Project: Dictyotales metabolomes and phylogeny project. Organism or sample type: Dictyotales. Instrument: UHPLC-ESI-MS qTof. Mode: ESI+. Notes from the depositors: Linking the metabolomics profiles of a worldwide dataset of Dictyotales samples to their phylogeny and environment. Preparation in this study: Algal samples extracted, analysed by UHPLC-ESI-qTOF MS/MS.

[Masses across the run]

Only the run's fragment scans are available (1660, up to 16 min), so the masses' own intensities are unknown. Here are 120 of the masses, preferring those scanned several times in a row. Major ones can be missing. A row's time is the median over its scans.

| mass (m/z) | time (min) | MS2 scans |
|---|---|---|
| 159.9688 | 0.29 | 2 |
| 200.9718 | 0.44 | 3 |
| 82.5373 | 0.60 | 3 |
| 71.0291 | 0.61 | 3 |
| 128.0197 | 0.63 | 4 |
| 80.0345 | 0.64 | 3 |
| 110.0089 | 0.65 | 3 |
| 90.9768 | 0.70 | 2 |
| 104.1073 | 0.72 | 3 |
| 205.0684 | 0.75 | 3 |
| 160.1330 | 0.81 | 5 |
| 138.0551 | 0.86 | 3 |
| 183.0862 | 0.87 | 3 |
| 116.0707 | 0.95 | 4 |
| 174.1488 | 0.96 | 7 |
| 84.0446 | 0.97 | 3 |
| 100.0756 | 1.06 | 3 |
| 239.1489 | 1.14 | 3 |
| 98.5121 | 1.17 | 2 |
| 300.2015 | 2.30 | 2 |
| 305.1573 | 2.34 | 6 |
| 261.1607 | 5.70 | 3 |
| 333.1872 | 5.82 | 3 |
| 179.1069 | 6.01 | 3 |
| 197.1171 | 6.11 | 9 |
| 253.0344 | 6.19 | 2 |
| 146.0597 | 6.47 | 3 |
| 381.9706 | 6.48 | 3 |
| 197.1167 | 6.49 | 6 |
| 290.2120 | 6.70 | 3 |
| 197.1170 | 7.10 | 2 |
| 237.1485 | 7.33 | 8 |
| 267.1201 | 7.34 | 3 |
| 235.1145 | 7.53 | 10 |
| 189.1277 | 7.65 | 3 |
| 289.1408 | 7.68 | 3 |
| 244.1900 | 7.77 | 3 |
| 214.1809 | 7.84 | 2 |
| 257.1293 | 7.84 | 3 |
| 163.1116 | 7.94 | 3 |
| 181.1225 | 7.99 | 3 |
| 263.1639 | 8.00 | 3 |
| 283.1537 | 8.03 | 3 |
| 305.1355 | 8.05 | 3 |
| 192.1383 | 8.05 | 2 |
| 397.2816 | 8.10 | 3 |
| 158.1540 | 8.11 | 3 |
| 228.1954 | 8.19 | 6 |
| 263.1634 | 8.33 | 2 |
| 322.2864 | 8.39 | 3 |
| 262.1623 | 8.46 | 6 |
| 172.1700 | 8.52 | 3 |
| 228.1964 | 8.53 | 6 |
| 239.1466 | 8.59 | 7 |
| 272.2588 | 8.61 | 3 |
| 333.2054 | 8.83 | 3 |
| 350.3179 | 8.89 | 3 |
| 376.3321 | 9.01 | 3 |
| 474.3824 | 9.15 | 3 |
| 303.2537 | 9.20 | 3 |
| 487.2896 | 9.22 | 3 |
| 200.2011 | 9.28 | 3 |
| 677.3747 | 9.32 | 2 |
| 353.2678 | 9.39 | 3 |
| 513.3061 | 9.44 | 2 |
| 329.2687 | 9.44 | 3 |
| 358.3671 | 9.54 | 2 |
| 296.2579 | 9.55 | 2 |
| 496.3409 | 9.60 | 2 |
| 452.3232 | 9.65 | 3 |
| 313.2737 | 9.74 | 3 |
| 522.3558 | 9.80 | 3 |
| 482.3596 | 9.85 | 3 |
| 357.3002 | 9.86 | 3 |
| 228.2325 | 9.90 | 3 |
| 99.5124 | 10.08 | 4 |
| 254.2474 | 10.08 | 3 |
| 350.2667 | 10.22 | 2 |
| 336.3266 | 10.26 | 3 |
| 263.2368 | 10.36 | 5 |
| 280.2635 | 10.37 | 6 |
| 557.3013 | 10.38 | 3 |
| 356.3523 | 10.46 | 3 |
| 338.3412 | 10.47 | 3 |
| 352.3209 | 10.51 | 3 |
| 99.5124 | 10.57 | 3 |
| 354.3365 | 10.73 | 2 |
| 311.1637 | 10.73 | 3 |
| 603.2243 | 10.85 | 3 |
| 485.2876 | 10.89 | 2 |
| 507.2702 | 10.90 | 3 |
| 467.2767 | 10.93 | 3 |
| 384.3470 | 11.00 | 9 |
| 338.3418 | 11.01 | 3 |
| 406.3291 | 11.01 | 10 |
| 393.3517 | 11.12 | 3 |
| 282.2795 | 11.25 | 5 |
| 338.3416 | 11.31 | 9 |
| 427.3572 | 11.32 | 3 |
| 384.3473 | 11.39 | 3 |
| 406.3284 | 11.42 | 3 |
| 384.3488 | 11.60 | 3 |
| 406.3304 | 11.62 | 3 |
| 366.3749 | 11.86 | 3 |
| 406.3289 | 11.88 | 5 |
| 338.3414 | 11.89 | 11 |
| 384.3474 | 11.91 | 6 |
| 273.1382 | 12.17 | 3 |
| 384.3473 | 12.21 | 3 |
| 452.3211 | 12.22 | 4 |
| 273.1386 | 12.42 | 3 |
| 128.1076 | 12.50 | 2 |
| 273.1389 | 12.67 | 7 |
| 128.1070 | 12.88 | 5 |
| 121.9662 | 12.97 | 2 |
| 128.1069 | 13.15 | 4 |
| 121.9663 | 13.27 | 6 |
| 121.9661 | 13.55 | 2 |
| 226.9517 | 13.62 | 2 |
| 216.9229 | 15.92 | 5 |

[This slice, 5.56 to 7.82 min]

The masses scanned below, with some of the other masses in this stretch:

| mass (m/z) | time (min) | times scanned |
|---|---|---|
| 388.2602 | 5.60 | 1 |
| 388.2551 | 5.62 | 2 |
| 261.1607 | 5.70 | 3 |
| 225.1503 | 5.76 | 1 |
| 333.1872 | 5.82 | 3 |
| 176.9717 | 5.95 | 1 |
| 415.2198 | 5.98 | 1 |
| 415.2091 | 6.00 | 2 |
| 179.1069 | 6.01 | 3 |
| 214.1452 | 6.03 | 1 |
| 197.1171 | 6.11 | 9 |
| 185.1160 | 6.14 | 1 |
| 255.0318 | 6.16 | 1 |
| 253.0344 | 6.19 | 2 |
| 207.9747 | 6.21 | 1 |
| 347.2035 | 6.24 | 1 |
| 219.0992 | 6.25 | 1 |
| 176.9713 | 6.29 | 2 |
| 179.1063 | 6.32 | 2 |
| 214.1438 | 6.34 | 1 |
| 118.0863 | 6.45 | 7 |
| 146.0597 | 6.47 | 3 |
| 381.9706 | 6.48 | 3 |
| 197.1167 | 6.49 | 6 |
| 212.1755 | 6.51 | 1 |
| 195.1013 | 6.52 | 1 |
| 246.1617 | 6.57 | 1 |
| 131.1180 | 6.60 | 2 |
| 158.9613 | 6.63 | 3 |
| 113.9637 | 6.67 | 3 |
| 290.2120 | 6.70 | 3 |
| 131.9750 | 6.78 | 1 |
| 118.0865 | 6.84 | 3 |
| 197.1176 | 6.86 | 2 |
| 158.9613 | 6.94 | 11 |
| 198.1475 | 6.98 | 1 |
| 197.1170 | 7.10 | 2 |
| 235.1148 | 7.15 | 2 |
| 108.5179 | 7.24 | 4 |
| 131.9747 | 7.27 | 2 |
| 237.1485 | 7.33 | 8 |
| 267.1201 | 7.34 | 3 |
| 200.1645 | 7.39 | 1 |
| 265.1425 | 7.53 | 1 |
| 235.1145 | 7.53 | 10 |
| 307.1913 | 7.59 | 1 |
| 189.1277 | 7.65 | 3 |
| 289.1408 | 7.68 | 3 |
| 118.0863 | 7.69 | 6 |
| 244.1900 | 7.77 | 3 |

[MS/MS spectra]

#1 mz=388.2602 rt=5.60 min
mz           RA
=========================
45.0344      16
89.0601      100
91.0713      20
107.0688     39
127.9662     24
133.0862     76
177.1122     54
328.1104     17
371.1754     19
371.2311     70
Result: By mass alone: 133.0862 C6H13O3+, 89.0601 C4H9O2+, 45.0344 C2H5O+. Often a marker: 133.0862 (polyethylene glycol unit), 89.0601 (polyethylene glycol unit); isomers are possible. No confident formula. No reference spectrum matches.

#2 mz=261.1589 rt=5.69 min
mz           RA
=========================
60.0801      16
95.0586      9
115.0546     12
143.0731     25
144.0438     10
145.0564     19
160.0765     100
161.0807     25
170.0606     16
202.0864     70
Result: Mass differences fit C3H9N to 202.0864. Ranked ion formulas (unconfirmed): C15H21N2O2+ 0.58. If right, neutral C15H20N2O2, [M+H]+. Assuming C15H21N2O2+: fragment formulas: 202.0864 C12H12NO2+, 160.0765 C10H10NO+, 144.0438 C9H6NO+, 115.0546 C9H7+, 60.0801 C3H10N+. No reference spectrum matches.

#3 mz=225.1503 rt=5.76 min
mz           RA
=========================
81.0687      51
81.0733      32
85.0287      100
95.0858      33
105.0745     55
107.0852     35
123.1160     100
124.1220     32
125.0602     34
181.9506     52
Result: By mass alone: 125.0602 C7H9O2+, 95.0858 C7H11+, 85.0287 C4H5O2+. No confident formula. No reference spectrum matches.

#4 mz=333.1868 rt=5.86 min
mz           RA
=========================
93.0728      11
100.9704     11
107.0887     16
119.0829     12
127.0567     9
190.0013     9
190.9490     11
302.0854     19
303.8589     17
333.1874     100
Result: No confident formula. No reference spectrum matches.

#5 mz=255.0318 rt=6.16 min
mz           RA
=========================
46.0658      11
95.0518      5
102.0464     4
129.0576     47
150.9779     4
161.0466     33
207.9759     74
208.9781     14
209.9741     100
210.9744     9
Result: Mass differences fit C2H7N to 209.9741. By mass alone: 46.0658 C2H8N+. No confident formula. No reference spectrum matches.

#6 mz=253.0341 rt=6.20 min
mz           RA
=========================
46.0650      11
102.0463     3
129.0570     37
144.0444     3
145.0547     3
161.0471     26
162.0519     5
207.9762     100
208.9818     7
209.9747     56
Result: Mass differences fit C2H7N to 207.9762. By mass alone: 46.0650 C2H8N+. No confident formula. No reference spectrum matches.

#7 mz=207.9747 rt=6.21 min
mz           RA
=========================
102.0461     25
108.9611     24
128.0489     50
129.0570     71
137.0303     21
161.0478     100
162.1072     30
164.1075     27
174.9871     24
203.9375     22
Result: No confident formula. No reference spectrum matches.

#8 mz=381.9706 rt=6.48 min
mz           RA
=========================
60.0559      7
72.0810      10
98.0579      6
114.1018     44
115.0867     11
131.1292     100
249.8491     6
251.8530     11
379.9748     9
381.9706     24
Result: By mass alone: 131.1292 C5H15N4+, 115.0867 C5H11N2O+, 114.1018 C5H12N3+, 72.0810 C4H10N+. No confident formula. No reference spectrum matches.

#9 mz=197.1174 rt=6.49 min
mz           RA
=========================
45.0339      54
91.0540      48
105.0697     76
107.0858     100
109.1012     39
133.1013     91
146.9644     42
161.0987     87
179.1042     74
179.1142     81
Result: Mass differences fit CH2O2 + H2O to 133.1013. By mass alone: 133.1013 C10H13+, 109.1012 C8H13+, 107.0858 C8H11+, 105.0697 C8H9+, 91.0540 C7H7+, 45.0339 C2H5O+. Often a marker: 91.0540 (benzyl or tropylium); isomers are possible. No confident formula. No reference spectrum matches.

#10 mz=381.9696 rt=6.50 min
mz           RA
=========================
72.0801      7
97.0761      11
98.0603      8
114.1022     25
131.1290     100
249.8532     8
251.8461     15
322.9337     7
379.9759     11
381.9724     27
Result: By mass alone: 131.1290 C5H15N4+, 114.1022 C5H12N3+, 98.0603 C5H8NO+, 97.0761 C5H9N2+, 72.0801 C4H10N+. No confident formula. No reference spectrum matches.

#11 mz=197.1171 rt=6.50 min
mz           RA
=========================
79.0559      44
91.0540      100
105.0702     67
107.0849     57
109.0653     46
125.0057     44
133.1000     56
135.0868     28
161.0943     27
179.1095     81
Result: The ion is C11H17O3+. This scan alone may not settle the call. Much of the strong signal is not assigned to this ion.

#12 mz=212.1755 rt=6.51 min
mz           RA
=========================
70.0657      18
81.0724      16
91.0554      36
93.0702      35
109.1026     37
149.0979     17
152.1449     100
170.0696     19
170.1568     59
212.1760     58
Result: Best ion formula, uncertain: C11H22N3O+. This spectrum alone may not be enough to confirm it. Much of the strong signal is not assigned to this ion.

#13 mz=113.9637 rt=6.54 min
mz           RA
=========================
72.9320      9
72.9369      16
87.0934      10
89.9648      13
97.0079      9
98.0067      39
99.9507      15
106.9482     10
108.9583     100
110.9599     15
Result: Likely inorganic or metal-containing ion. Confidence 0.65.

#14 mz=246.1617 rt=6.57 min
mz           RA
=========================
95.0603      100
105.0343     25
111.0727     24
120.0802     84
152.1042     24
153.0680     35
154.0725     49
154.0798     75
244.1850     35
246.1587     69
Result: By mass alone: 95.0603 C5H7N2+. No confident formula. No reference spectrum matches.

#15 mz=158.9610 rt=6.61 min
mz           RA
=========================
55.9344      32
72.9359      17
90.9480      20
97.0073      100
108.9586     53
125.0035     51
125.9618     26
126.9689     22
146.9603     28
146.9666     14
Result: Likely inorganic or metal-containing ion. Confidence 0.80.

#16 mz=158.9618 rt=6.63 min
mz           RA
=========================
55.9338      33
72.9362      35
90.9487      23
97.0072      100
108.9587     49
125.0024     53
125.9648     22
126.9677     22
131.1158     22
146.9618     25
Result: Likely salt cluster ion. Confidence 0.65.

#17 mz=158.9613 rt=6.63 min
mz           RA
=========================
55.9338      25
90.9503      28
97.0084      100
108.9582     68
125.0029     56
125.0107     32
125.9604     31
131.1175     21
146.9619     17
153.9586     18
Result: Likely salt cluster ion. Confidence 0.80.

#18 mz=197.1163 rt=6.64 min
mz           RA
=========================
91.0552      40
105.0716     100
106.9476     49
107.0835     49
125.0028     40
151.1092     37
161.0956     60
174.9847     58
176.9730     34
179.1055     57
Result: Best ion formula, uncertain: C11H17O3+. Much of the strong signal is not assigned to this ion.

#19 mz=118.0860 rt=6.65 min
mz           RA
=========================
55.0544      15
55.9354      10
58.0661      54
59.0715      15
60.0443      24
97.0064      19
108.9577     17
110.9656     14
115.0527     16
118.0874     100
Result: The ion is C5H12NO2+.

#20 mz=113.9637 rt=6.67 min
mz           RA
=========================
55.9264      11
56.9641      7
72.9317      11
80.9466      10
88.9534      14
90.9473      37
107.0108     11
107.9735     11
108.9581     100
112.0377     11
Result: Likely inorganic or metal-containing ion. Confidence 0.65.

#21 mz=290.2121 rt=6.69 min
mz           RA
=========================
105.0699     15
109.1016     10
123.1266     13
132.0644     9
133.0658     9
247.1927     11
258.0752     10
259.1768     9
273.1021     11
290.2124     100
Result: Best ion formula, uncertain: C18H28NO2+.

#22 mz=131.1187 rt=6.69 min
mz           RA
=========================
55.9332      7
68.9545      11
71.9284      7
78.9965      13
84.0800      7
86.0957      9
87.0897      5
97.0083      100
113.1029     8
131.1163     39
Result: By mass alone: 86.0957 C5H12N+, 84.0800 C5H10N+. No confident formula. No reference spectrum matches.

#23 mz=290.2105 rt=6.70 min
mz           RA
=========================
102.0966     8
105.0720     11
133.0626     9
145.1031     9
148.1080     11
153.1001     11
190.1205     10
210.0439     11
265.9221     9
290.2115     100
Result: Best ion formula, uncertain: C18H28NO2+.

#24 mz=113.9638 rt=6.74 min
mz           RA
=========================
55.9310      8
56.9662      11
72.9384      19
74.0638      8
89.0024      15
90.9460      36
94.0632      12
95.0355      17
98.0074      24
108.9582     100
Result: Likely inorganic or metal-containing ion. Confidence 0.80.

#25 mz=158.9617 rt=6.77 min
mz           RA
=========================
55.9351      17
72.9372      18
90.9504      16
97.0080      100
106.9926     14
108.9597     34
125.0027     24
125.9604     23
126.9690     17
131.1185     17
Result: Likely salt cluster ion. Confidence 0.80.

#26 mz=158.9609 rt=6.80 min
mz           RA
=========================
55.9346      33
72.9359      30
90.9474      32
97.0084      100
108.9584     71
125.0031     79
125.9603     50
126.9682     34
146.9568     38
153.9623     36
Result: Likely inorganic or metal-containing ion. Confidence 0.80.

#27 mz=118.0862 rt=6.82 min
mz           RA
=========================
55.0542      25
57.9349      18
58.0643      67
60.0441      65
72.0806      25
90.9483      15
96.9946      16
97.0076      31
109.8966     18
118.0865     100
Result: The ion is C5H12NO2+. Confidence 0.99.
Peak formulas, by exact mass:
- 118.0865 C5H12NO2+ precursor
- 72.0806 C4H10N+ loss of CH2O2
- 60.0441 C2H6NO+ loss of C3H6O
- 58.0643 C3H8N+ loss of C2H4O2
- 55.0542 C4H7+ loss of CH5NO2

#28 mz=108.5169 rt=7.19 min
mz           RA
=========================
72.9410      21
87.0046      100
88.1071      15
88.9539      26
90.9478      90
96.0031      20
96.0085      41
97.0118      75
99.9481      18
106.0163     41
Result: No confident formula. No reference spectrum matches.

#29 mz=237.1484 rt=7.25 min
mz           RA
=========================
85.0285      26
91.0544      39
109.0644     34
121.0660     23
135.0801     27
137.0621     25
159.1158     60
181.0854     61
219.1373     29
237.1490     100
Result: The ion is C14H21O3+. Confidence 1.00.
Peak formulas, by exact mass:
- 237.1490 C14H21O3+ precursor
- 219.1373 C14H19O2+ loss of H2O
- 181.0854 C10H13O3+ loss of C4H8
- 159.1158 C12H15+ loss of C2H6O3
- 135.0801 C9H11O+ loss of C5H10O2
- 109.0644 C7H9O+ loss of C7H12O2
- 91.0544 C7H7+ loss of C7H14O3
- 85.0285 C4H5O2+ loss of C10H16O

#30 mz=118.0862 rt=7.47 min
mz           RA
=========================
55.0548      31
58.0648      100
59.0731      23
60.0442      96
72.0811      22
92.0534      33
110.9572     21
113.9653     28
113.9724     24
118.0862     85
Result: The ion is C5H12NO2+. Confidence 0.99.
Peak formulas, by exact mass:
- 118.0862 C5H12NO2+ precursor
- 72.0811 C4H10N+ loss of CH2O2
- 60.0442 C2H6NO+ loss of C3H6O
- 58.0648 C3H8N+ loss of C2H4O2
- 55.0548 C4H7+ loss of CH5NO2

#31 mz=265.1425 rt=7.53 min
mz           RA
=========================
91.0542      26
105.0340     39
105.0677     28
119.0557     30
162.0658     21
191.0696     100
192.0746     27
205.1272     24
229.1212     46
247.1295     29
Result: Ion C15H21O4+, likely [M+H]+ of C15H20O4; structure open. Much of the strong signal is not assigned to this ion.

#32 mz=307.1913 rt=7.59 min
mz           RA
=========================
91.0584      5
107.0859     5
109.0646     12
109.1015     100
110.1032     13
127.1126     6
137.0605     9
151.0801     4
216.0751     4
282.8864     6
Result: The ion is C18H27O4+. Confidence 0.99.
Peak formulas, by exact mass:
- 137.0605 C8H9O2+ loss of C10H18O2
- 127.1126 C8H15O+ loss of C10H12O3
- 109.1015 C8H13+ loss of C10H14O4
- 109.0646 C7H9O+ loss of C11H18O3
- 107.0859 C8H11+

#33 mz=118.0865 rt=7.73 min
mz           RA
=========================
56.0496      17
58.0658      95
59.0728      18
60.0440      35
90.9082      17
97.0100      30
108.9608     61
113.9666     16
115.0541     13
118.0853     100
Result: The ion is C5H12NO2+. Confidence 0.94.
Peak formulas, by exact mass:
- 118.0853 C5H12NO2+ precursor
- 60.0440 C2H6NO+ loss of C3H6O
- 58.0658 C3H8N+ loss of C2H4O2
- 56.0496 C3H6N+ loss of C2H6O2

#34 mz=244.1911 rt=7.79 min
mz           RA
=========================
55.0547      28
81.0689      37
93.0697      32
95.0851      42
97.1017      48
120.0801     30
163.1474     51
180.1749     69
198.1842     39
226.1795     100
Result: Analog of Brassylic acid (O=C(O)CCCCCCCCCCCC(=O)O); mass difference -0.9840, +HN -O. That gives C13H25NO3 ([M+H]+). Treat the relationship as a lead only.
Peak formulas, by exact mass:
- 226.1795 C13H24NO2+ loss of H2O
- 198.1842 C12H24NO+ loss of CH2O2
- 180.1749 C12H22N+ loss of CH2O2 + H2O
- 163.1474 C12H19+
- 97.1017 C7H13+ loss of C6H13NO3
- 95.0851 C7H11+ loss of C6H15NO3
- 93.0697 C7H9+
- 81.0689 C6H9+ loss of C7H17NO3
- 55.0547 C4H7+ loss of C9H19NO3

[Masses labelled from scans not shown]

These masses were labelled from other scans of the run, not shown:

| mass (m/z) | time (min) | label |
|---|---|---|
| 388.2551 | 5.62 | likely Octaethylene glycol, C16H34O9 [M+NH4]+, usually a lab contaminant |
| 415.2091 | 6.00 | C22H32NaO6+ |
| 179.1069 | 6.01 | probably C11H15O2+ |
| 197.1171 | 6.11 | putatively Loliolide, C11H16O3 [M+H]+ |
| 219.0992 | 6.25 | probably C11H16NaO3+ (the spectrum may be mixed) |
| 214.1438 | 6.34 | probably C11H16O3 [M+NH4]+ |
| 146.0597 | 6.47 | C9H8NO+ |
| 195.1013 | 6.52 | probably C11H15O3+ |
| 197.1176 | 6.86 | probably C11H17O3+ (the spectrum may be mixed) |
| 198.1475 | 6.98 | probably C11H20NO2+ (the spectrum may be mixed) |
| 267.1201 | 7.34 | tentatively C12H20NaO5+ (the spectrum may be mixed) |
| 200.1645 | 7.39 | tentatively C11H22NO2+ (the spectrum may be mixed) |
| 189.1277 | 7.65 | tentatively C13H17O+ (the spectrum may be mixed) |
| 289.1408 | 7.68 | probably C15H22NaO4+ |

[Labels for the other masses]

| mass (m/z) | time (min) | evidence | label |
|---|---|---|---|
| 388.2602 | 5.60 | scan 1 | no label |
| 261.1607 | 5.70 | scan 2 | no label |
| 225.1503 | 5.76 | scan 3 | no label |
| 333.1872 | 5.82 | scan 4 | no label |
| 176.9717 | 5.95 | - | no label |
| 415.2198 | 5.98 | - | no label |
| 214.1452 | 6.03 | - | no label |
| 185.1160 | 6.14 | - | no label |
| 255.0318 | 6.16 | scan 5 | no label |
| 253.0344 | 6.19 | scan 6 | no label |
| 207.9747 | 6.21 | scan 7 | no label |
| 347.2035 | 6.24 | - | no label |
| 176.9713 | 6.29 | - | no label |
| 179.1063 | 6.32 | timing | probably [M+H-H2O]+ of the molecule that gives 214.1438 (C11H16O3) |
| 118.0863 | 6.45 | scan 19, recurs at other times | probably C5H12NO2+ (perhaps background, or a peak's tail) |
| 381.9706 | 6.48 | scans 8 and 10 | no label |
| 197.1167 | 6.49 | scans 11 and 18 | probably C11H17O3+ (the spectrum may be mixed) |
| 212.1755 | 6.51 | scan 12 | tentatively C11H22N3O+ (the spectrum may be mixed) |
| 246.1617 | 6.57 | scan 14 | no label |
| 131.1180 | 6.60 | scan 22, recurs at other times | no label (perhaps background, or a peak's tail) |
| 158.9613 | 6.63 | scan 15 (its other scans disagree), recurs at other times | probably an inorganic or metal-containing ion (perhaps background, or a peak's tail) |
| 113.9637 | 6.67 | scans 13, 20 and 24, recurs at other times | probably an inorganic or metal-containing ion (perhaps background, or a peak's tail) |
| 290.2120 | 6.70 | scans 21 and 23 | tentatively C18H28NO2+ |
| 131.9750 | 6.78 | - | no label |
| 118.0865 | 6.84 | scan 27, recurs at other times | C5H12NO2+ (perhaps background, or a peak's tail) |
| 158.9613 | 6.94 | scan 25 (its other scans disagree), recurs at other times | probably a salt cluster ion (perhaps background, or a peak's tail) |
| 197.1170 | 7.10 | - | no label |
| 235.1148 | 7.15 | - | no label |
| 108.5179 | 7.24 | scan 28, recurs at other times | no label (perhaps background, or a peak's tail) |
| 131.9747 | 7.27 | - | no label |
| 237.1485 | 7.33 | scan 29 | C14H21O3+ |
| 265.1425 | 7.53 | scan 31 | probably C15H20O4 [M+H]+ (the spectrum may be mixed) |
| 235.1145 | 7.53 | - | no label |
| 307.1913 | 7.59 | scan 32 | C18H27O4+ |
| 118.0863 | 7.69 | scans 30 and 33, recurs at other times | C5H12NO2+ (perhaps background, or a peak's tail) |
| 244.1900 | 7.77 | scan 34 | probably C13H25NO3 [M+H]+ |

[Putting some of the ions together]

- At 6.34 min, 2 masses probably come from one molecule, C11H16O3: 214.1438 [M+NH4]+ and 179.1063 [M+H-H2O]+.